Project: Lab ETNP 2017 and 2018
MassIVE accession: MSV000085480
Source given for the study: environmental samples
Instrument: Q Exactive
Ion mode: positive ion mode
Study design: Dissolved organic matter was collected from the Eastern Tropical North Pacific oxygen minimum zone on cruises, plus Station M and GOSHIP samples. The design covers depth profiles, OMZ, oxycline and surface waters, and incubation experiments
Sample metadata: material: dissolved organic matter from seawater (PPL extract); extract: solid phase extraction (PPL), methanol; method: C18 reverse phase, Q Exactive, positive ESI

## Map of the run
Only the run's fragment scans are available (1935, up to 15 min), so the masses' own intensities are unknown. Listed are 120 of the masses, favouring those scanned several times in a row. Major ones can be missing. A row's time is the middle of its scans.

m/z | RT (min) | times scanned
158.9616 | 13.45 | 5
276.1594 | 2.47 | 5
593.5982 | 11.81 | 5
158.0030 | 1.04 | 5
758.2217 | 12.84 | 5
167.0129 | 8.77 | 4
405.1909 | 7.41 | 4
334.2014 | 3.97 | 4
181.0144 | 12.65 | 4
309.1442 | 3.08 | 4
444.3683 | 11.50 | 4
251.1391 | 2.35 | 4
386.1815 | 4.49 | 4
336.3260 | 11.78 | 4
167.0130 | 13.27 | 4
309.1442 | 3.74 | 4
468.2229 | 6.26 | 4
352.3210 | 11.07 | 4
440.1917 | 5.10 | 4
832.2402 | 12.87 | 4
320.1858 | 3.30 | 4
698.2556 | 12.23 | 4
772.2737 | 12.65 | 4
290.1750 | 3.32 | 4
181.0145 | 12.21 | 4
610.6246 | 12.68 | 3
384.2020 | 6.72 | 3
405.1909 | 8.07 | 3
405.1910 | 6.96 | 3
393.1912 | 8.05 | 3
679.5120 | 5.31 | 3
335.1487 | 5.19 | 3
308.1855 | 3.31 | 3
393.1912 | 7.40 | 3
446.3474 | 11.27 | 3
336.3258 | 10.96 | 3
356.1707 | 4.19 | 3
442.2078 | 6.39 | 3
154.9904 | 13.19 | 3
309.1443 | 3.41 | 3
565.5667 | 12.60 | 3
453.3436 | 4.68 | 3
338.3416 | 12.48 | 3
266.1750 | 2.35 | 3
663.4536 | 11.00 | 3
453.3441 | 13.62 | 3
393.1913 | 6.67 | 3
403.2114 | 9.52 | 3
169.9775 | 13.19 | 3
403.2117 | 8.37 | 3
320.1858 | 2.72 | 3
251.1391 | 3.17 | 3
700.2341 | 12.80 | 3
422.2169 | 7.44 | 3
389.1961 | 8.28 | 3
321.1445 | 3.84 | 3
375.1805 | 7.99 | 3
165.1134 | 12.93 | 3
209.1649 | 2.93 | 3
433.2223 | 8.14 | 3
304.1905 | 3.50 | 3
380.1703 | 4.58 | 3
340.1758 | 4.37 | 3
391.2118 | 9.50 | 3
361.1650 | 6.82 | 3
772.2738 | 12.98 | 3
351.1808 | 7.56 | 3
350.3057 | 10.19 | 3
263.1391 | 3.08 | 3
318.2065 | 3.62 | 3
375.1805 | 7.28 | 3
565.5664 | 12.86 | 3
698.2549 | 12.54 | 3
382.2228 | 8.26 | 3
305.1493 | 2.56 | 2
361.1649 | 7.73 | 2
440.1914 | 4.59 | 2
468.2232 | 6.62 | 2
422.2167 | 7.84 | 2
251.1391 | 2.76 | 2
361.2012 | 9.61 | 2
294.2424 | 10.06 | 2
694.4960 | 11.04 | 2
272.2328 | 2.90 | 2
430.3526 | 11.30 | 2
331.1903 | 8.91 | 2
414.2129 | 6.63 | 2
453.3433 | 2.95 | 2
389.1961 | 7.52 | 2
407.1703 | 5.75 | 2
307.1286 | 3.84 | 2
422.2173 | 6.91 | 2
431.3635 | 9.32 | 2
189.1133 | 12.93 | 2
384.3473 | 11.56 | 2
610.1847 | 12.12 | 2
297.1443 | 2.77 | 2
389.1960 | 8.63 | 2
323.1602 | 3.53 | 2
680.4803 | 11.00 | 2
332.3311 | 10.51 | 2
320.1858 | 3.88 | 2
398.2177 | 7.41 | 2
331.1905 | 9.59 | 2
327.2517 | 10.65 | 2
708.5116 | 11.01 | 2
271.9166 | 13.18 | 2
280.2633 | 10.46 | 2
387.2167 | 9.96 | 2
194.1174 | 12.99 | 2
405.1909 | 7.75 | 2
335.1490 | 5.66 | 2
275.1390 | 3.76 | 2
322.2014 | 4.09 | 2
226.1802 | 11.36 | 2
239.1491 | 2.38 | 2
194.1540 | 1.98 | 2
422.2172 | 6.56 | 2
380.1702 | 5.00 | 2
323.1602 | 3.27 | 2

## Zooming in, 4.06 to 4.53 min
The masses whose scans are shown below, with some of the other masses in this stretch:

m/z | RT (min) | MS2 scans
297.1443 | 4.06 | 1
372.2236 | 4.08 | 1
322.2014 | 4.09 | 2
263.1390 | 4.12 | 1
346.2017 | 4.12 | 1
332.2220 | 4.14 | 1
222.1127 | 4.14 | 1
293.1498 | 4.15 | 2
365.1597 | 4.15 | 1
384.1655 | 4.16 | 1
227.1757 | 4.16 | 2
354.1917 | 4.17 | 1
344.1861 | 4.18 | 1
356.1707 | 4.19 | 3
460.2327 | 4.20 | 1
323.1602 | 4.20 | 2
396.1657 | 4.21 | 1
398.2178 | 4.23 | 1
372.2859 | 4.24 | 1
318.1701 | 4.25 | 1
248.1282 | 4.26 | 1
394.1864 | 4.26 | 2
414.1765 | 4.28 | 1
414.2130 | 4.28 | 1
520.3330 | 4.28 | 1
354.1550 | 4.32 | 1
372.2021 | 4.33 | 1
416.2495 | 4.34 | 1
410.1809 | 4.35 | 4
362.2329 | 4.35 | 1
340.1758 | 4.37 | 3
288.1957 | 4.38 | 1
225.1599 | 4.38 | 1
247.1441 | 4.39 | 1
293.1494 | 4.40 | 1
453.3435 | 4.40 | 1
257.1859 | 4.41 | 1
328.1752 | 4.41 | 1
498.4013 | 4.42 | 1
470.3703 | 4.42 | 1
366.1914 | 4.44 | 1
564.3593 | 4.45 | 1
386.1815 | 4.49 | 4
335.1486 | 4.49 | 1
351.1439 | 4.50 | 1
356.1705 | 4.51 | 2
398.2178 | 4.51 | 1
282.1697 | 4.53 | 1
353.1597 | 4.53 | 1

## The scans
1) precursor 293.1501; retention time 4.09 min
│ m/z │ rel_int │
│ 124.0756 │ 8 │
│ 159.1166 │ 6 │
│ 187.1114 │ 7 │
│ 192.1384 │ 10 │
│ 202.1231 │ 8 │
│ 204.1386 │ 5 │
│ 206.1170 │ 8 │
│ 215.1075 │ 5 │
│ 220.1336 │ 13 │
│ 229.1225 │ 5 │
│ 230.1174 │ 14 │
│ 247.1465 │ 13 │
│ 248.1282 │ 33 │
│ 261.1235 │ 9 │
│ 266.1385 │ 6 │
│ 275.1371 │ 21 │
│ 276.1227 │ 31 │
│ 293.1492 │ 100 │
Likely formula C15H20N2O4 ([M+H]+, ion C15H21N2O4+). Confidence 0.73.
Fragment ions:
124.0756: C7H10NO+
159.1166: C12H15+
187.1114: C13H15O+
192.1384: C12H18NO+
202.1231: C13H16NO+
204.1386: C13H18NO+
206.1170: C12H16NO2+
215.1075: C14H15O2+
220.1336: C13H18NO2+
230.1174: C14H16NO2+
248.1282: C14H18NO3+
261.1235: C14H17N2O3+
266.1385: C14H20NO4+
276.1227: C15H18NO4+
293.1492: C15H21N2O4+ (precursor)
Structure candidates for C15H20N2O4 [M+H]+, most likely first:
Bripiodionen, CC(C)C1OC(=C2C(=O)C(CC(N)=O)N=C2O)C=CC1C 17%
Epiderstatin, CC1CC(C)C(O)=NC1=CC(=O)CC1CC(=O)N=C(O)C1 9%
other 74%

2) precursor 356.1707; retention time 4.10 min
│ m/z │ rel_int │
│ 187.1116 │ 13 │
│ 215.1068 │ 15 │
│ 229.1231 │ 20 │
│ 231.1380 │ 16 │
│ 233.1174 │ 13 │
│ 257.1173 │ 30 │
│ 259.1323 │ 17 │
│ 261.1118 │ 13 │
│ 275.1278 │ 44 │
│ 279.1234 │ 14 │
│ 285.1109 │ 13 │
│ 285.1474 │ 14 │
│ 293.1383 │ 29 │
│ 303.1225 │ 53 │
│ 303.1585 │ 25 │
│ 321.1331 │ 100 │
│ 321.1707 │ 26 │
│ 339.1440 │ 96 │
Likely formula C17H22O7 ([M+NH4]+, ion C17H26NO7+). Confidence 0.97.
Fragment ions:
187.1116: C13H15O+
215.1068: C14H15O2+
229.1231: C15H17O2+
231.1380: C15H19O2+
233.1174: C14H17O3+
257.1173: C16H17O3+
259.1323: C16H19O3+
261.1118: C15H17O4+
275.1278: C16H19O4+
279.1234: C15H19O5+
285.1109: C17H17O4+
293.1383: C16H21O5+
303.1225: C17H19O5+
321.1331: C17H21O6+
339.1440: C17H23O7+

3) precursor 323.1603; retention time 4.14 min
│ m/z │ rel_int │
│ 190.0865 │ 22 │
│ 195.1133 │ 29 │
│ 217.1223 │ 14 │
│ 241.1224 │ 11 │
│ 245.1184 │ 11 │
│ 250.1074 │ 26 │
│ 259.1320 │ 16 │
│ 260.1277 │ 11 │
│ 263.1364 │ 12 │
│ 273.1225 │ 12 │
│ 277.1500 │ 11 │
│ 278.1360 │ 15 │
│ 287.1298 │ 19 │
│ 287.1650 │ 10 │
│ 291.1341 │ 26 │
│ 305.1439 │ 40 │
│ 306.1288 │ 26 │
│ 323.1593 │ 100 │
Tentative composition C16H23N2O5+. Confidence 0.78.
Fragment ions:
190.0865: C11H12NO2+
195.1133: C10H15N2O2+
217.1223: C14H17O2+
250.1074: C13H16NO4+
260.1277: C15H18NO3+
273.1225: C15H17N2O3+
291.1341: C15H19N2O4+
323.1593: C16H23N2O5+ (precursor)

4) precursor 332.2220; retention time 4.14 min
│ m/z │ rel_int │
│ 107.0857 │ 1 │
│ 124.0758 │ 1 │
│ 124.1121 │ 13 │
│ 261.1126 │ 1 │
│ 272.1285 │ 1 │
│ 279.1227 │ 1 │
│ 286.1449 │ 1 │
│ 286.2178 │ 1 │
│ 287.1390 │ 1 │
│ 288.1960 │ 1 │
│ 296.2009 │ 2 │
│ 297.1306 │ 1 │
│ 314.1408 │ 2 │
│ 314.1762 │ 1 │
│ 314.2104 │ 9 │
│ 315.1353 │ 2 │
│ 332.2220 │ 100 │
Ion formula C20H30NO3+; adduct and structure open. Confidence 0.99.
Fragment ions:
107.0857: C8H11+
124.0758: C7H10NO+
124.1121: C8H14N+
286.2178: C19H28NO+
288.1960: C18H26NO2+
296.2009: C20H26NO+
314.2104: C20H28NO2+
332.2220: C20H30NO3+ (precursor)

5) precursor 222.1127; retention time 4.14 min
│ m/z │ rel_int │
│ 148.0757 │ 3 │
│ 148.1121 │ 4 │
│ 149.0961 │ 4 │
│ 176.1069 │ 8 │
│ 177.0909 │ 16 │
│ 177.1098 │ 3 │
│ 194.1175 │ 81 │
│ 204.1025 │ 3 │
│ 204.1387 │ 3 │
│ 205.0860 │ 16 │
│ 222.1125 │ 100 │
Ion formula C12H16NO3+; adduct and structure open. Confidence 1.00.
Fragment ions:
148.1121: C10H14N+
149.0961: C10H13O+
176.1069: C11H14NO+
177.0909: C11H13O2+
194.1175: C11H16NO2+
205.0860: C12H13O3+
222.1125: C12H16NO3+ (precursor)

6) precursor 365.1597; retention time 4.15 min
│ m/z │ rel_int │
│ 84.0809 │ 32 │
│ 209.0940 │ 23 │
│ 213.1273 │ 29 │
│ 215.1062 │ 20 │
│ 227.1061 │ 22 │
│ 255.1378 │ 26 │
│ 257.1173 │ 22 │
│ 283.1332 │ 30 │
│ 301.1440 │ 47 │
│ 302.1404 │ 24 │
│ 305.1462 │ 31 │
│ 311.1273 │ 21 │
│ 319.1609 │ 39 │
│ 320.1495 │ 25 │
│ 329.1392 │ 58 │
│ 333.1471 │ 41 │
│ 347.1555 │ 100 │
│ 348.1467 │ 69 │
Precursor loses 2 H2O to 329.1392, 3 H2O to 311.1273, CH2O2 + H2O to 301.1440. Low-mass fragments fit 84.0809 C5H10N+. Commonly read as 84.0809 (lysine or pipecolate immonium), though other structures fit.

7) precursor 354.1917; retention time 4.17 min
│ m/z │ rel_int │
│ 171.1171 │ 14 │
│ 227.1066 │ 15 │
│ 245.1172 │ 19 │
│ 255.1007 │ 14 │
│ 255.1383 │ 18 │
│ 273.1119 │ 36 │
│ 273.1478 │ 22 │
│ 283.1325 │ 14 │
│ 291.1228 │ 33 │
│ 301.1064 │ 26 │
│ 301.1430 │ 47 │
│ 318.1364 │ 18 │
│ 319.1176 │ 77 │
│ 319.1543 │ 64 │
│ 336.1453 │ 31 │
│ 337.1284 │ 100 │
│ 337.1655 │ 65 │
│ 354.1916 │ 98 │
Tentative composition C18H28NO6+. This ion alone may not settle the call. Confidence 0.76.
Fragment ions:
171.1171: C13H15+
227.1066: C15H15O2+
245.1172: C15H17O3+
255.1007: C16H15O3+
255.1383: C17H19O2+
273.1119: C16H17O4+
273.1478: C17H21O3+
283.1325: C18H19O3+
291.1228: C16H19O5+
301.1430: C18H21O4+
319.1543: C18H23O5+
337.1655: C18H25O6+
354.1916: C18H28NO6+ (precursor)

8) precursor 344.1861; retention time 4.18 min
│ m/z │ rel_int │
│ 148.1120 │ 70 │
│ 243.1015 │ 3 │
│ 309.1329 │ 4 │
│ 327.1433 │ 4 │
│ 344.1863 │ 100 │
Tentative composition C20H26NO4+. Confidence 0.83.
Fragment ions:
148.1120: C10H14N+
344.1863: C20H26NO4+ (precursor)

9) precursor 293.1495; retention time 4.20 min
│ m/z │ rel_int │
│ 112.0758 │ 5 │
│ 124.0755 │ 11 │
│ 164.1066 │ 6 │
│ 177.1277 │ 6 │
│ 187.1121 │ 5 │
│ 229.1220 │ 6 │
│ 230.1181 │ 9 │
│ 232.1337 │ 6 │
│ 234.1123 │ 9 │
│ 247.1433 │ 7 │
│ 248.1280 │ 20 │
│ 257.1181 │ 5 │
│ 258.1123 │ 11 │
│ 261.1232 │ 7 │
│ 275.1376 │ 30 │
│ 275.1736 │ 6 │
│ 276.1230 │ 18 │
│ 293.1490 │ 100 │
Ion formula C15H21N2O4+; adduct and structure open. Confidence 0.99.
Fragment ions:
112.0758: C6H10NO+
124.0755: C7H10NO+
164.1066: C10H14NO+
177.1277: C12H17O+
187.1121: C13H15O+
230.1181: C14H16NO2+
232.1337: C14H18NO2+
234.1123: C13H16NO3+
247.1433: C14H19N2O2+
248.1280: C14H18NO3+
258.1123: C15H16NO3+
261.1232: C14H17N2O3+
276.1230: C15H18NO4+
293.1490: C15H21N2O4+ (precursor)
Structure candidates for C15H20N2O4 [M+H]+, most likely first:
Bripiodionen, CC(C)C1OC(=C2C(=O)C(CC(N)=O)N=C2O)C=CC1C 14%
Epiderstatin, CC1CC(C)C(O)=NC1=CC(=O)CC1CC(=O)N=C(O)C1 12%
CC1CC(C)C(O)=C(C(=N)CC2CC(=O)NC(=O)C2)C1=O 3%
other 71%

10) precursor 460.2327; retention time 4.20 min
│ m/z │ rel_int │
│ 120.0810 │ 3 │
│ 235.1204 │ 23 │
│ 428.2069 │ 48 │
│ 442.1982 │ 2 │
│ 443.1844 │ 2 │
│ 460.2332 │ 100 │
Tentative formulas, best first: C25H34NO7+, score 0.75. Assuming C25H34NO7+: peaks explained: 428.2069 C24H30NO6+, 120.0810 C8H10N+. Precursor loses CH4O to 428.2069.

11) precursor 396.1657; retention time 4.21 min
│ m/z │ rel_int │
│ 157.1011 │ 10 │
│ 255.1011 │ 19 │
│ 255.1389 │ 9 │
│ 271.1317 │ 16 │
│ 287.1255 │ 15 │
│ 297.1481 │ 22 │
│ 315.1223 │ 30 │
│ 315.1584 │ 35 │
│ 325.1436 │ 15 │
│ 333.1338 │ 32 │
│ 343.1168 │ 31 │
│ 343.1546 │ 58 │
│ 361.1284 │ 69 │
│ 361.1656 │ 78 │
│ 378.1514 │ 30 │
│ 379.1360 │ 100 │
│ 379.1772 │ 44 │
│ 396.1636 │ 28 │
Ion formula C19H26NO8+; adduct and structure open. This scan alone may not settle the call.

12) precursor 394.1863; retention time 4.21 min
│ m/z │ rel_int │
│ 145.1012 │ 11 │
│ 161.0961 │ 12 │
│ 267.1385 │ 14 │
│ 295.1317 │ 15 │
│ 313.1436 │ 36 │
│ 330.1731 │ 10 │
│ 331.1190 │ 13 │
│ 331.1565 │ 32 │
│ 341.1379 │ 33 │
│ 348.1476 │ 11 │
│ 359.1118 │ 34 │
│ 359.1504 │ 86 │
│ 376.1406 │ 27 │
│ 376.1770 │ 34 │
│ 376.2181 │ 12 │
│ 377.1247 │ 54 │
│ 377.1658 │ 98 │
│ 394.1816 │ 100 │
Low-mass fragments fit 145.1012 C11H13+.

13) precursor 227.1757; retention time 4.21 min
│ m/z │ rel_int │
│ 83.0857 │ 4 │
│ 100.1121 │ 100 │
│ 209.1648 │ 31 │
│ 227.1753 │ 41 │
Likely formula C12H22N2O2 ([M+H]+, ion C12H23N2O2+). Confidence 0.84.
Fragment ions:
83.0857: C6H11+
100.1121: C6H14N+
209.1648: C12H21N2O+
227.1753: C12H23N2O2+ (precursor)
Structure candidates for C12H22N2O2 [M+H]+, most likely first:
1,8-diazacyclotetradecane-2,7-dione, O=C1CCCCC(=O)NCCCCCCN1 38%
other 62%

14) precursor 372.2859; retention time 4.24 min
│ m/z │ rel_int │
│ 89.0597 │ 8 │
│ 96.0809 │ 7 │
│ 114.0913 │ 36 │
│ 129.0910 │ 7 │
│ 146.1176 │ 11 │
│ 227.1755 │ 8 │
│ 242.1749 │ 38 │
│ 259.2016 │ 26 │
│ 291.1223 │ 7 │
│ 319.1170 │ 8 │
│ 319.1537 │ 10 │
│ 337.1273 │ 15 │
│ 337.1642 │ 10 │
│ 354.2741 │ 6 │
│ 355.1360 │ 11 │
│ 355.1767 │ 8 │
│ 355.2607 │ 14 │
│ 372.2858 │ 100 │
Likely formula C19H37N3O4 ([M+H]+, ion C19H38N3O4+). Confidence 0.97.
Fragment ions:
96.0809: C6H10N+
114.0913: C6H12NO+
129.0910: C7H13O2+
146.1176: C7H16NO2+
227.1755: C12H23N2O2+
242.1749: C13H24NO3+
259.2016: C13H27N2O3+
354.2741: C19H36N3O3+
355.2607: C19H35N2O4+
372.2858: C19H38N3O4+ (precursor)

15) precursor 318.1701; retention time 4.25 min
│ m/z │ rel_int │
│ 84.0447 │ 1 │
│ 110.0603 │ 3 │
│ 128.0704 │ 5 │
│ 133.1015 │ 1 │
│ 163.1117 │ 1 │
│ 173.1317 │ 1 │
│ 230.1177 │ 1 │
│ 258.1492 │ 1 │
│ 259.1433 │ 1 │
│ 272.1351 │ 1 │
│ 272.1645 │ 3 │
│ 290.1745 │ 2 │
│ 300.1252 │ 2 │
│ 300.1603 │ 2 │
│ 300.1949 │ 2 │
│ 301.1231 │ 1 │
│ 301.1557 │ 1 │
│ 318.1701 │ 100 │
Ion formula C18H24NO4+; adduct and structure open. Confidence 0.99.
Fragment ions:
84.0447: C4H6NO+
110.0603: C6H8NO+
128.0704: C6H10NO2+
133.1015: C10H13+
163.1117: C11H15O+
173.1317: C13H17+
230.1177: C14H16NO2+
258.1492: C16H20NO2+
272.1645: C17H22NO2+
290.1745: C17H24NO3+
300.1603: C18H22NO3+
318.1701: C18H24NO4+ (precursor)

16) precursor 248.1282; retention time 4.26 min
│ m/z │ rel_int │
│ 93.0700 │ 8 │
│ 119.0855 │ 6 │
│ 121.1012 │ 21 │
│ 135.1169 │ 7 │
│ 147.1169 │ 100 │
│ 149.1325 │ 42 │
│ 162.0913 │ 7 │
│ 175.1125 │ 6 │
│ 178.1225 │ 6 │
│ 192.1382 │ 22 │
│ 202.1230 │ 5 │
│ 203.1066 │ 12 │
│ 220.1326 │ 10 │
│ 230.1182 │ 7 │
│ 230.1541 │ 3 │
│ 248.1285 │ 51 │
Ion formula C14H18NO3+; adduct and structure open. Confidence 1.00.
Fragment ions:
93.0700: C7H9+
119.0855: C9H11+
121.1012: C9H13+
135.1169: C10H15+
147.1169: C11H15+
149.1325: C11H17+
162.0913: C10H12NO+
175.1125: C12H15O+
178.1225: C11H16NO+
192.1382: C12H18NO+
202.1230: C13H16NO+
203.1066: C13H15O2+
220.1326: C13H18NO2+
230.1182: C14H16NO2+
248.1285: C14H18NO3+ (precursor)

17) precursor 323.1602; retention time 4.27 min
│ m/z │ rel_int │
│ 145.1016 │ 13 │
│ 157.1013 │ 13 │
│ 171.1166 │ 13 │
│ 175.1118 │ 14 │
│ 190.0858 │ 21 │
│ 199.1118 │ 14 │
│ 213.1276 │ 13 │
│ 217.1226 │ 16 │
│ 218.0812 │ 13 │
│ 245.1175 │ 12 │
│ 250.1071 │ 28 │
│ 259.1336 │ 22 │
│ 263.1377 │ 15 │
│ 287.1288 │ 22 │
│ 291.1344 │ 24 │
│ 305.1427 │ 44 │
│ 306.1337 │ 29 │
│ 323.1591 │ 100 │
Likely formula C16H22N2O5 ([M+H]+, ion C16H23N2O5+). This scan alone may not settle the call. Confidence 0.72.
Fragment ions:
145.1016: C11H13+
157.1013: C12H13+
171.1166: C13H15+
175.1118: C12H15O+
190.0858: C11H12NO2+
199.1118: C14H15O+
213.1276: C15H17O+
217.1226: C14H17O2+
218.0812: C12H12NO3+
245.1175: C15H17O3+
250.1071: C13H16NO4+
291.1344: C15H19N2O4+
306.1337: C16H20NO5+
323.1591: C16H23N2O5+ (precursor)

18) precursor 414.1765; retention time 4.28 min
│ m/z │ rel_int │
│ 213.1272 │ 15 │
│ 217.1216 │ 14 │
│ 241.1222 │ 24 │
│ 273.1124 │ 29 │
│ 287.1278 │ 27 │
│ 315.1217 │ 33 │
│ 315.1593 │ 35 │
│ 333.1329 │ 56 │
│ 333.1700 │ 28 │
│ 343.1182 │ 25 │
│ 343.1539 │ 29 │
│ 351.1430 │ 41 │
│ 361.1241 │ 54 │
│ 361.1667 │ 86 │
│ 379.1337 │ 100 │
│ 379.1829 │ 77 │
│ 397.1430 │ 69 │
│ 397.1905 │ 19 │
Likely formula C19H24O9 ([M+NH4]+, ion C19H28NO9+).

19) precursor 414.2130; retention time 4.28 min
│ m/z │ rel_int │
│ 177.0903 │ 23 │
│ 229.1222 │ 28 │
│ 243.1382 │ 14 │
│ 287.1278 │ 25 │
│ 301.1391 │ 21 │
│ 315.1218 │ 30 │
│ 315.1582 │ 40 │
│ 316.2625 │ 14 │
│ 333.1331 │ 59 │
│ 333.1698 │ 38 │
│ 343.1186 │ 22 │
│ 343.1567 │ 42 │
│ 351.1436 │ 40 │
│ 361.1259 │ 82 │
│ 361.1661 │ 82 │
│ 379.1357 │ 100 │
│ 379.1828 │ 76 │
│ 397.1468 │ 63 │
Likely formula C20H28O8 ([M+NH4]+, ion C20H32NO8+). Confidence 0.93.
Fragment ions:
177.0903: C11H13O2+
287.1278: C17H19O4+
315.1218: C18H19O5+
315.1582: C19H23O4+
333.1331: C18H21O6+
333.1698: C19H25O5+
351.1436: C18H23O7+
361.1661: C20H25O6+

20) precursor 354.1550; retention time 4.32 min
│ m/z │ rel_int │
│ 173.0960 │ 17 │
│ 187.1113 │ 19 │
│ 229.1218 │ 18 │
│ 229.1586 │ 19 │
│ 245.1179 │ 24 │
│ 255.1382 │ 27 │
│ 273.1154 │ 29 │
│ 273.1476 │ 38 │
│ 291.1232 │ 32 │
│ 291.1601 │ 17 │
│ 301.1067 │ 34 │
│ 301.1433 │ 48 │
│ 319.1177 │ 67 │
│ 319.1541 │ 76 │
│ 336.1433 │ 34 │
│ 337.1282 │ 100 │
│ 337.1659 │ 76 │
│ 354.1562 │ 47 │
Ion formula C17H24NO7+; adduct and structure open. Confidence 1.00.
Fragment ions:
173.0960: C12H13O+
187.1113: C13H15O+
229.1218: C15H17O2+
229.1586: C16H21O+
245.1179: C15H17O3+
291.1232: C16H19O5+
301.1067: C17H17O5+
319.1177: C17H19O6+
336.1433: C17H22NO6+
337.1282: C17H21O7+
354.1562: C17H24NO7+ (precursor)

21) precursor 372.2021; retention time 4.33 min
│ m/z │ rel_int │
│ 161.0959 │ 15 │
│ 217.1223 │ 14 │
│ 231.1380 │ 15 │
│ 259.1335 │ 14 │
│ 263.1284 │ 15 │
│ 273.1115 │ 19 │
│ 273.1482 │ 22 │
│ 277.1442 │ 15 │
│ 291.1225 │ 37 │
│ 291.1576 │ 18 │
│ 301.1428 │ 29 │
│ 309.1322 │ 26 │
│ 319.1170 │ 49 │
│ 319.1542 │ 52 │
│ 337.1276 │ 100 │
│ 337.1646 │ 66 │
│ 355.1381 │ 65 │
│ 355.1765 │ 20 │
Likely formula C18H26O7 ([M+NH4]+, ion C18H30NO7+). Confidence 0.91.
Fragment ions:
161.0959: C11H13O+
231.1380: C15H19O2+
259.1335: C16H19O3+
263.1284: C15H19O4+
273.1115: C16H17O4+
273.1482: C17H21O3+
277.1442: C16H21O4+
291.1225: C16H19O5+
301.1428: C18H21O4+
309.1322: C16H21O6+
319.1542: C18H23O5+
337.1646: C18H25O6+
355.1765: C18H27O7+
Structure candidates for C18H26O7 [M+NH4]+, most likely first:
CCOC(=O)CCC12CCC3C(C)CCC4CC(=O)OC(O1)C43OO2 14%
other 86%

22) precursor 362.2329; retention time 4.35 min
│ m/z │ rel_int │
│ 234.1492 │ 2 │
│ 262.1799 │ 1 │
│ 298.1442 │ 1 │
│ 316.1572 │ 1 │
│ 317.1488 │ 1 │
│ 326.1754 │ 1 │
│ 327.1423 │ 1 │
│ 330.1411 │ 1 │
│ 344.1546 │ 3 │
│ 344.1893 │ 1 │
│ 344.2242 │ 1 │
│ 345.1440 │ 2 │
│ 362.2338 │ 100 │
Tentative composition C21H32NO4+.

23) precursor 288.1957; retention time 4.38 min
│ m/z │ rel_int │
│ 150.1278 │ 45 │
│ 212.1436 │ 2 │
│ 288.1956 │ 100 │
Ion formula C18H26NO2+; adduct and structure open. Confidence 0.99.
Fragment ions:
150.1278: C10H16N+
212.1436: C15H18N+
288.1956: C18H26NO2+ (precursor)

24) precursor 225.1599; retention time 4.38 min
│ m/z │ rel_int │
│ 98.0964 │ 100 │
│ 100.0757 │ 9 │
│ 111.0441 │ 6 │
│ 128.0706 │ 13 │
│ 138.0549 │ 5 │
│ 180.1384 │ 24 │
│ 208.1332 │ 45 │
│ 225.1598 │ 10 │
Ion formula C12H21N2O2+; adduct and structure open. Confidence 0.99.
Fragment ions:
98.0964: C6H12N+
100.0757: C5H10NO+
111.0441: C6H7O2+
128.0706: C6H10NO2+
138.0549: C7H8NO2+
180.1384: C11H18NO+
208.1332: C12H18NO2+
225.1598: C12H21N2O2+ (precursor)

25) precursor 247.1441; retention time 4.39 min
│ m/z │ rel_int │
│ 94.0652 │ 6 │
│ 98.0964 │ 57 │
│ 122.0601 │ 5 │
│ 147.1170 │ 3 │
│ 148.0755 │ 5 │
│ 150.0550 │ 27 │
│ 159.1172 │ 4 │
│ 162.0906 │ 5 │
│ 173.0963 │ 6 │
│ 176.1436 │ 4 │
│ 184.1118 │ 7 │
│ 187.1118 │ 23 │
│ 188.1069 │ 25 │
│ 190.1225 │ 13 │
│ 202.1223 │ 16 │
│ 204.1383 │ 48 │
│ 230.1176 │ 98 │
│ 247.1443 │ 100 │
Ion formula C14H19N2O2+; adduct and structure open. Confidence 0.99.
Fragment ions:
94.0652: C6H8N+
98.0964: C6H12N+
122.0601: C7H8NO+
148.0755: C9H10NO+
150.0550: C8H8NO2+
162.0906: C10H12NO+
173.0963: C12H13O+
184.1118: C13H14N+
187.1118: C13H15O+
188.1069: C12H14NO+
190.1225: C12H16NO+
202.1223: C13H16NO+
204.1383: C13H18NO+
230.1176: C14H16NO2+
247.1443: C14H19N2O2+ (precursor)

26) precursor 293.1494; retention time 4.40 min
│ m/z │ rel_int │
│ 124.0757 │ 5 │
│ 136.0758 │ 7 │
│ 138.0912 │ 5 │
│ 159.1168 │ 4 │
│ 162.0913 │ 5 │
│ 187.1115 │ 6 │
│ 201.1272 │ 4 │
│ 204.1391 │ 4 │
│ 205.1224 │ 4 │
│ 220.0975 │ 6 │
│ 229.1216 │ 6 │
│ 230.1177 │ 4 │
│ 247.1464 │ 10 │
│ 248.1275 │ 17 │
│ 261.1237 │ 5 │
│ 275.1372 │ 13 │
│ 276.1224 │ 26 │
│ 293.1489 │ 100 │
Likely formula C15H20N2O4 ([M+H]+, ion C15H21N2O4+). Confidence 0.74.
Fragment ions:
124.0757: C7H10NO+
136.0758: C8H10NO+
138.0912: C8H12NO+
159.1168: C12H15+
162.0913: C10H12NO+
187.1115: C13H15O+
201.1272: C14H17O+
204.1391: C13H18NO+
205.1224: C13H17O2+
220.0975: C12H14NO3+
230.1177: C14H16NO2+
248.1275: C14H18NO3+
261.1237: C14H17N2O3+
276.1224: C15H18NO4+
293.1489: C15H21N2O4+ (precursor)
Structure candidates for C15H20N2O4 [M+H]+, most likely first:
Bripiodionen, CC(C)C1OC(=C2C(=O)C(CC(N)=O)N=C2O)C=CC1C 17%
Epiderstatin, CC1CC(C)C(O)=NC1=CC(=O)CC1CC(=O)N=C(O)C1 9%
other 74%

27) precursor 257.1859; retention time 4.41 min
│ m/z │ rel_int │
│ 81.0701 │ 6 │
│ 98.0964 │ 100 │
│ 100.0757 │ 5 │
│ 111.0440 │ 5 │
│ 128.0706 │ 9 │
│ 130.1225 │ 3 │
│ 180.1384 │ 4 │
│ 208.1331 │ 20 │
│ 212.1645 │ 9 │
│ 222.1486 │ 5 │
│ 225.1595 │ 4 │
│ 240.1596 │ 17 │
Likely formula C13H24N2O3 ([M+H]+, ion C13H25N2O3+). Confidence 0.89.
Fragment ions:
81.0701: C6H9+
98.0964: C6H12N+
100.0757: C5H10NO+
111.0440: C6H7O2+
128.0706: C6H10NO2+
180.1384: C11H18NO+
208.1331: C12H18NO2+
212.1645: C12H22NO2+
222.1486: C13H20NO2+
225.1595: C12H21N2O2+
240.1596: C13H22NO3+

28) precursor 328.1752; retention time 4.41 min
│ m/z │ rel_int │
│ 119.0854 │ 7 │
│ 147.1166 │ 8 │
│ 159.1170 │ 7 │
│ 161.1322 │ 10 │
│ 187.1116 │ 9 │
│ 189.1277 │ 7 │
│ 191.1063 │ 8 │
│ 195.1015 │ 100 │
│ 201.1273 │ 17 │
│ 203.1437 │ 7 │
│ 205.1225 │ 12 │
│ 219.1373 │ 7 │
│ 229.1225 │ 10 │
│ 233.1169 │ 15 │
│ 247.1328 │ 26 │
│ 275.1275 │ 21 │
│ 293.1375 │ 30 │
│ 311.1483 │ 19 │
Likely formula C16H22O6 ([M+NH4]+, ion C16H26NO6+). Confidence 0.99.
Fragment ions:
119.0854: C9H11+
147.1166: C11H15+
159.1170: C12H15+
161.1322: C12H17+
187.1116: C13H15O+
189.1277: C13H17O+
191.1063: C12H15O2+
195.1015: C11H15O3+
201.1273: C14H17O+
203.1437: C14H19O+
205.1225: C13H17O2+
219.1373: C14H19O2+
229.1225: C15H17O2+
233.1169: C14H17O3+
247.1328: C15H19O3+
275.1275: C16H19O4+
293.1375: C16H21O5+
311.1483: C16H23O6+

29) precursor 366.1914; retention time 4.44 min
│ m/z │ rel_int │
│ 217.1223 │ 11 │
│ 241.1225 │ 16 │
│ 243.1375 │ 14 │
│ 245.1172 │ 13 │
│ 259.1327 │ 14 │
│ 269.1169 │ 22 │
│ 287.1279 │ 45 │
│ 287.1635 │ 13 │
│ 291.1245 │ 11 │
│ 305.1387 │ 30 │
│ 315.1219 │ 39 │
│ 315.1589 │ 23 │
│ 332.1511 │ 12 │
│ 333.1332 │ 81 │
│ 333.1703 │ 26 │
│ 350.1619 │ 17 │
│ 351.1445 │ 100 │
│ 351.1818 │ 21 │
Likely formula C19H24O6 ([M+NH4]+, ion C19H28NO6+).

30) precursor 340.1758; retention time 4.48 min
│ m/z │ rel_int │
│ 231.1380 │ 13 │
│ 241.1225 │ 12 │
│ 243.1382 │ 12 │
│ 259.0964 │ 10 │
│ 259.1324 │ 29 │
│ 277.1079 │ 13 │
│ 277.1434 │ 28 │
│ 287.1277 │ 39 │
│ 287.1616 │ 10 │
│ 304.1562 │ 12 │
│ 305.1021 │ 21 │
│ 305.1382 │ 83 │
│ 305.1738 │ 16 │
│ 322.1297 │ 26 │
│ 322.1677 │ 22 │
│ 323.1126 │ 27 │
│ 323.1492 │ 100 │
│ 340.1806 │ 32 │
Ion formula C17H26NO6+; adduct and structure open. Confidence 1.00.
Fragment ions:
231.1380: C15H19O2+
241.1225: C16H17O2+
243.1382: C16H19O2+
259.0964: C15H15O4+
259.1324: C16H19O3+
277.1079: C15H17O5+
277.1434: C16H21O4+
287.1277: C17H19O4+
305.1382: C17H21O5+
323.1492: C17H23O6+

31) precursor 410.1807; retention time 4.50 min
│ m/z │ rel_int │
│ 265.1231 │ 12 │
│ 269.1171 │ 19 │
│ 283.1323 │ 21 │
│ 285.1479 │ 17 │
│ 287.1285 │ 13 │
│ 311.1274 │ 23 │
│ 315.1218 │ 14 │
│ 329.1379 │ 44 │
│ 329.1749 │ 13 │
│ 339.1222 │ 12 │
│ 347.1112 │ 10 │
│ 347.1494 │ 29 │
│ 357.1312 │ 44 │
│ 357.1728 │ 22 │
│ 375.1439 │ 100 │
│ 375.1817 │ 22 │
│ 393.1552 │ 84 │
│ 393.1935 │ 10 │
Likely formula C20H24O8 ([M+NH4]+, ion C20H28NO8+). Confidence 0.92.
Fragment ions:
265.1231: C18H17O2+
269.1171: C17H17O3+
283.1323: C18H19O3+
285.1479: C18H21O3+
287.1285: C17H19O4+
311.1274: C19H19O4+
315.1218: C18H19O5+
329.1379: C19H21O5+
339.1222: C20H19O5+
347.1112: C18H19O7+
347.1494: C19H23O6+
375.1439: C20H23O7+
393.1552: C20H25O8+

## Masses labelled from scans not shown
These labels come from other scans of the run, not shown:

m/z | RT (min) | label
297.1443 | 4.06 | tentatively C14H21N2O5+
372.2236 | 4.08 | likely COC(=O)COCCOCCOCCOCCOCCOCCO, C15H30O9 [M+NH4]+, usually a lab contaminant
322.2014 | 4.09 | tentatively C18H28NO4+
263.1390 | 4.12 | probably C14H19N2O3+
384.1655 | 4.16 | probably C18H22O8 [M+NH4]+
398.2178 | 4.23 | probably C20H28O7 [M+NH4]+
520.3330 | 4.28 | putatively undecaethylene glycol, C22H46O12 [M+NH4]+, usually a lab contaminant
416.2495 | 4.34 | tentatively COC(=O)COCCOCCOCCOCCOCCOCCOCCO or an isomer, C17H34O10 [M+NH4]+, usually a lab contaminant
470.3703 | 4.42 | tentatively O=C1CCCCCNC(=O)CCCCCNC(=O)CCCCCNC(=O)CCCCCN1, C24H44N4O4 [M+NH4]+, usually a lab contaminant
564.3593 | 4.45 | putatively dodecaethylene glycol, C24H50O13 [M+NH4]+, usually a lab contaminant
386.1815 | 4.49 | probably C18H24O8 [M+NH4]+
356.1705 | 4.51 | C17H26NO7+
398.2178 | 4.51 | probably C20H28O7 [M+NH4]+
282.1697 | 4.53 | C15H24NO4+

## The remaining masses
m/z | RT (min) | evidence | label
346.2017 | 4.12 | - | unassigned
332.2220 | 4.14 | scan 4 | C20H30NO3+
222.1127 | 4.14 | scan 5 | C12H16NO3+
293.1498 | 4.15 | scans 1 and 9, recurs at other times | probably C15H20N2O4 [M+H]+ (perhaps background, or a peak's tail)
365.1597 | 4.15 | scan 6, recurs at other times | unassigned (perhaps background, or a peak's tail)
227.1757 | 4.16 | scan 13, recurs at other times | probably C12H22N2O2 [M+H]+ (perhaps background, or a peak's tail)
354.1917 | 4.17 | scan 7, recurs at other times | tentatively C18H28NO6+ (perhaps background, or a peak's tail)
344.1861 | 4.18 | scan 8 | tentatively C20H26NO4+
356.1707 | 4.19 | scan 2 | probably C17H22O7 [M+NH4]+
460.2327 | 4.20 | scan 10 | unassigned
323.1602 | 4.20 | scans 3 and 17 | probably C16H22N2O5 [M+H]+
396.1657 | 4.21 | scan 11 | probably C19H26NO8+
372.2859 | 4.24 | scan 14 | probably C19H37N3O4 [M+H]+
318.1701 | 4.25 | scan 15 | C18H24NO4+
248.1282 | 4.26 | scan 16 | C14H18NO3+
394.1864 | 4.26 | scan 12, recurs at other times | unassigned (perhaps background, or a peak's tail)
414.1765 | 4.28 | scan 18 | probably C19H24O9 [M+NH4]+
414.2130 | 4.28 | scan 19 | probably C20H28O8 [M+NH4]+
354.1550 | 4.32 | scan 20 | C17H24NO7+
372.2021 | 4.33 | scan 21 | probably C18H26O7 [M+NH4]+
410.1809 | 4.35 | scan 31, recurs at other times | probably C20H24O8 [M+NH4]+ (perhaps background, or a peak's tail)
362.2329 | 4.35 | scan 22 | tentatively C21H32NO4+
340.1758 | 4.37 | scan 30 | C17H26NO6+
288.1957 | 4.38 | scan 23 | C18H26NO2+
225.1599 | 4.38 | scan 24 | C12H21N2O2+
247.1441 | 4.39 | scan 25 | C14H19N2O2+
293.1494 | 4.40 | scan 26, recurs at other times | probably C15H20N2O4 [M+H]+ (perhaps background, or a peak's tail)
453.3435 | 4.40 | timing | probably [M+H]+ of the molecule that gives 470.3703 (tentatively O=C1CCCCCNC(=O)CCCCCNC(=O)CCCCCNC(=O)CCCCCN1), usually a lab contaminant
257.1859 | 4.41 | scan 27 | probably C13H24N2O3 [M+H]+
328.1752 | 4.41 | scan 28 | probably C16H22O6 [M+NH4]+
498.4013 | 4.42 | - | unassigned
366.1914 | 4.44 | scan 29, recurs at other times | probably C19H24O6 [M+NH4]+ (perhaps background, or a peak's tail)
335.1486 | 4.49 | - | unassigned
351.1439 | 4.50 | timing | probably [M+H-H2O]+ of the molecule that gives 386.1815 (C18H24O8)
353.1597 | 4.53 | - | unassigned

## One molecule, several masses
- At 4.42 min, 2 masses probably come from one molecule, tentatively O=C1CCCCCNC(=O)CCCCCNC(=O)CCCCCNC(=O)CCCCCN1 (C24H44N4O4), usually a lab contaminant: 470.3703 [M+NH4]+ and 453.3435 [M+H]+.
- At 4.49 min, 2 masses probably come from one molecule, C18H24O8: 386.1815 [M+NH4]+ and 351.1439 [M+H-H2O]+.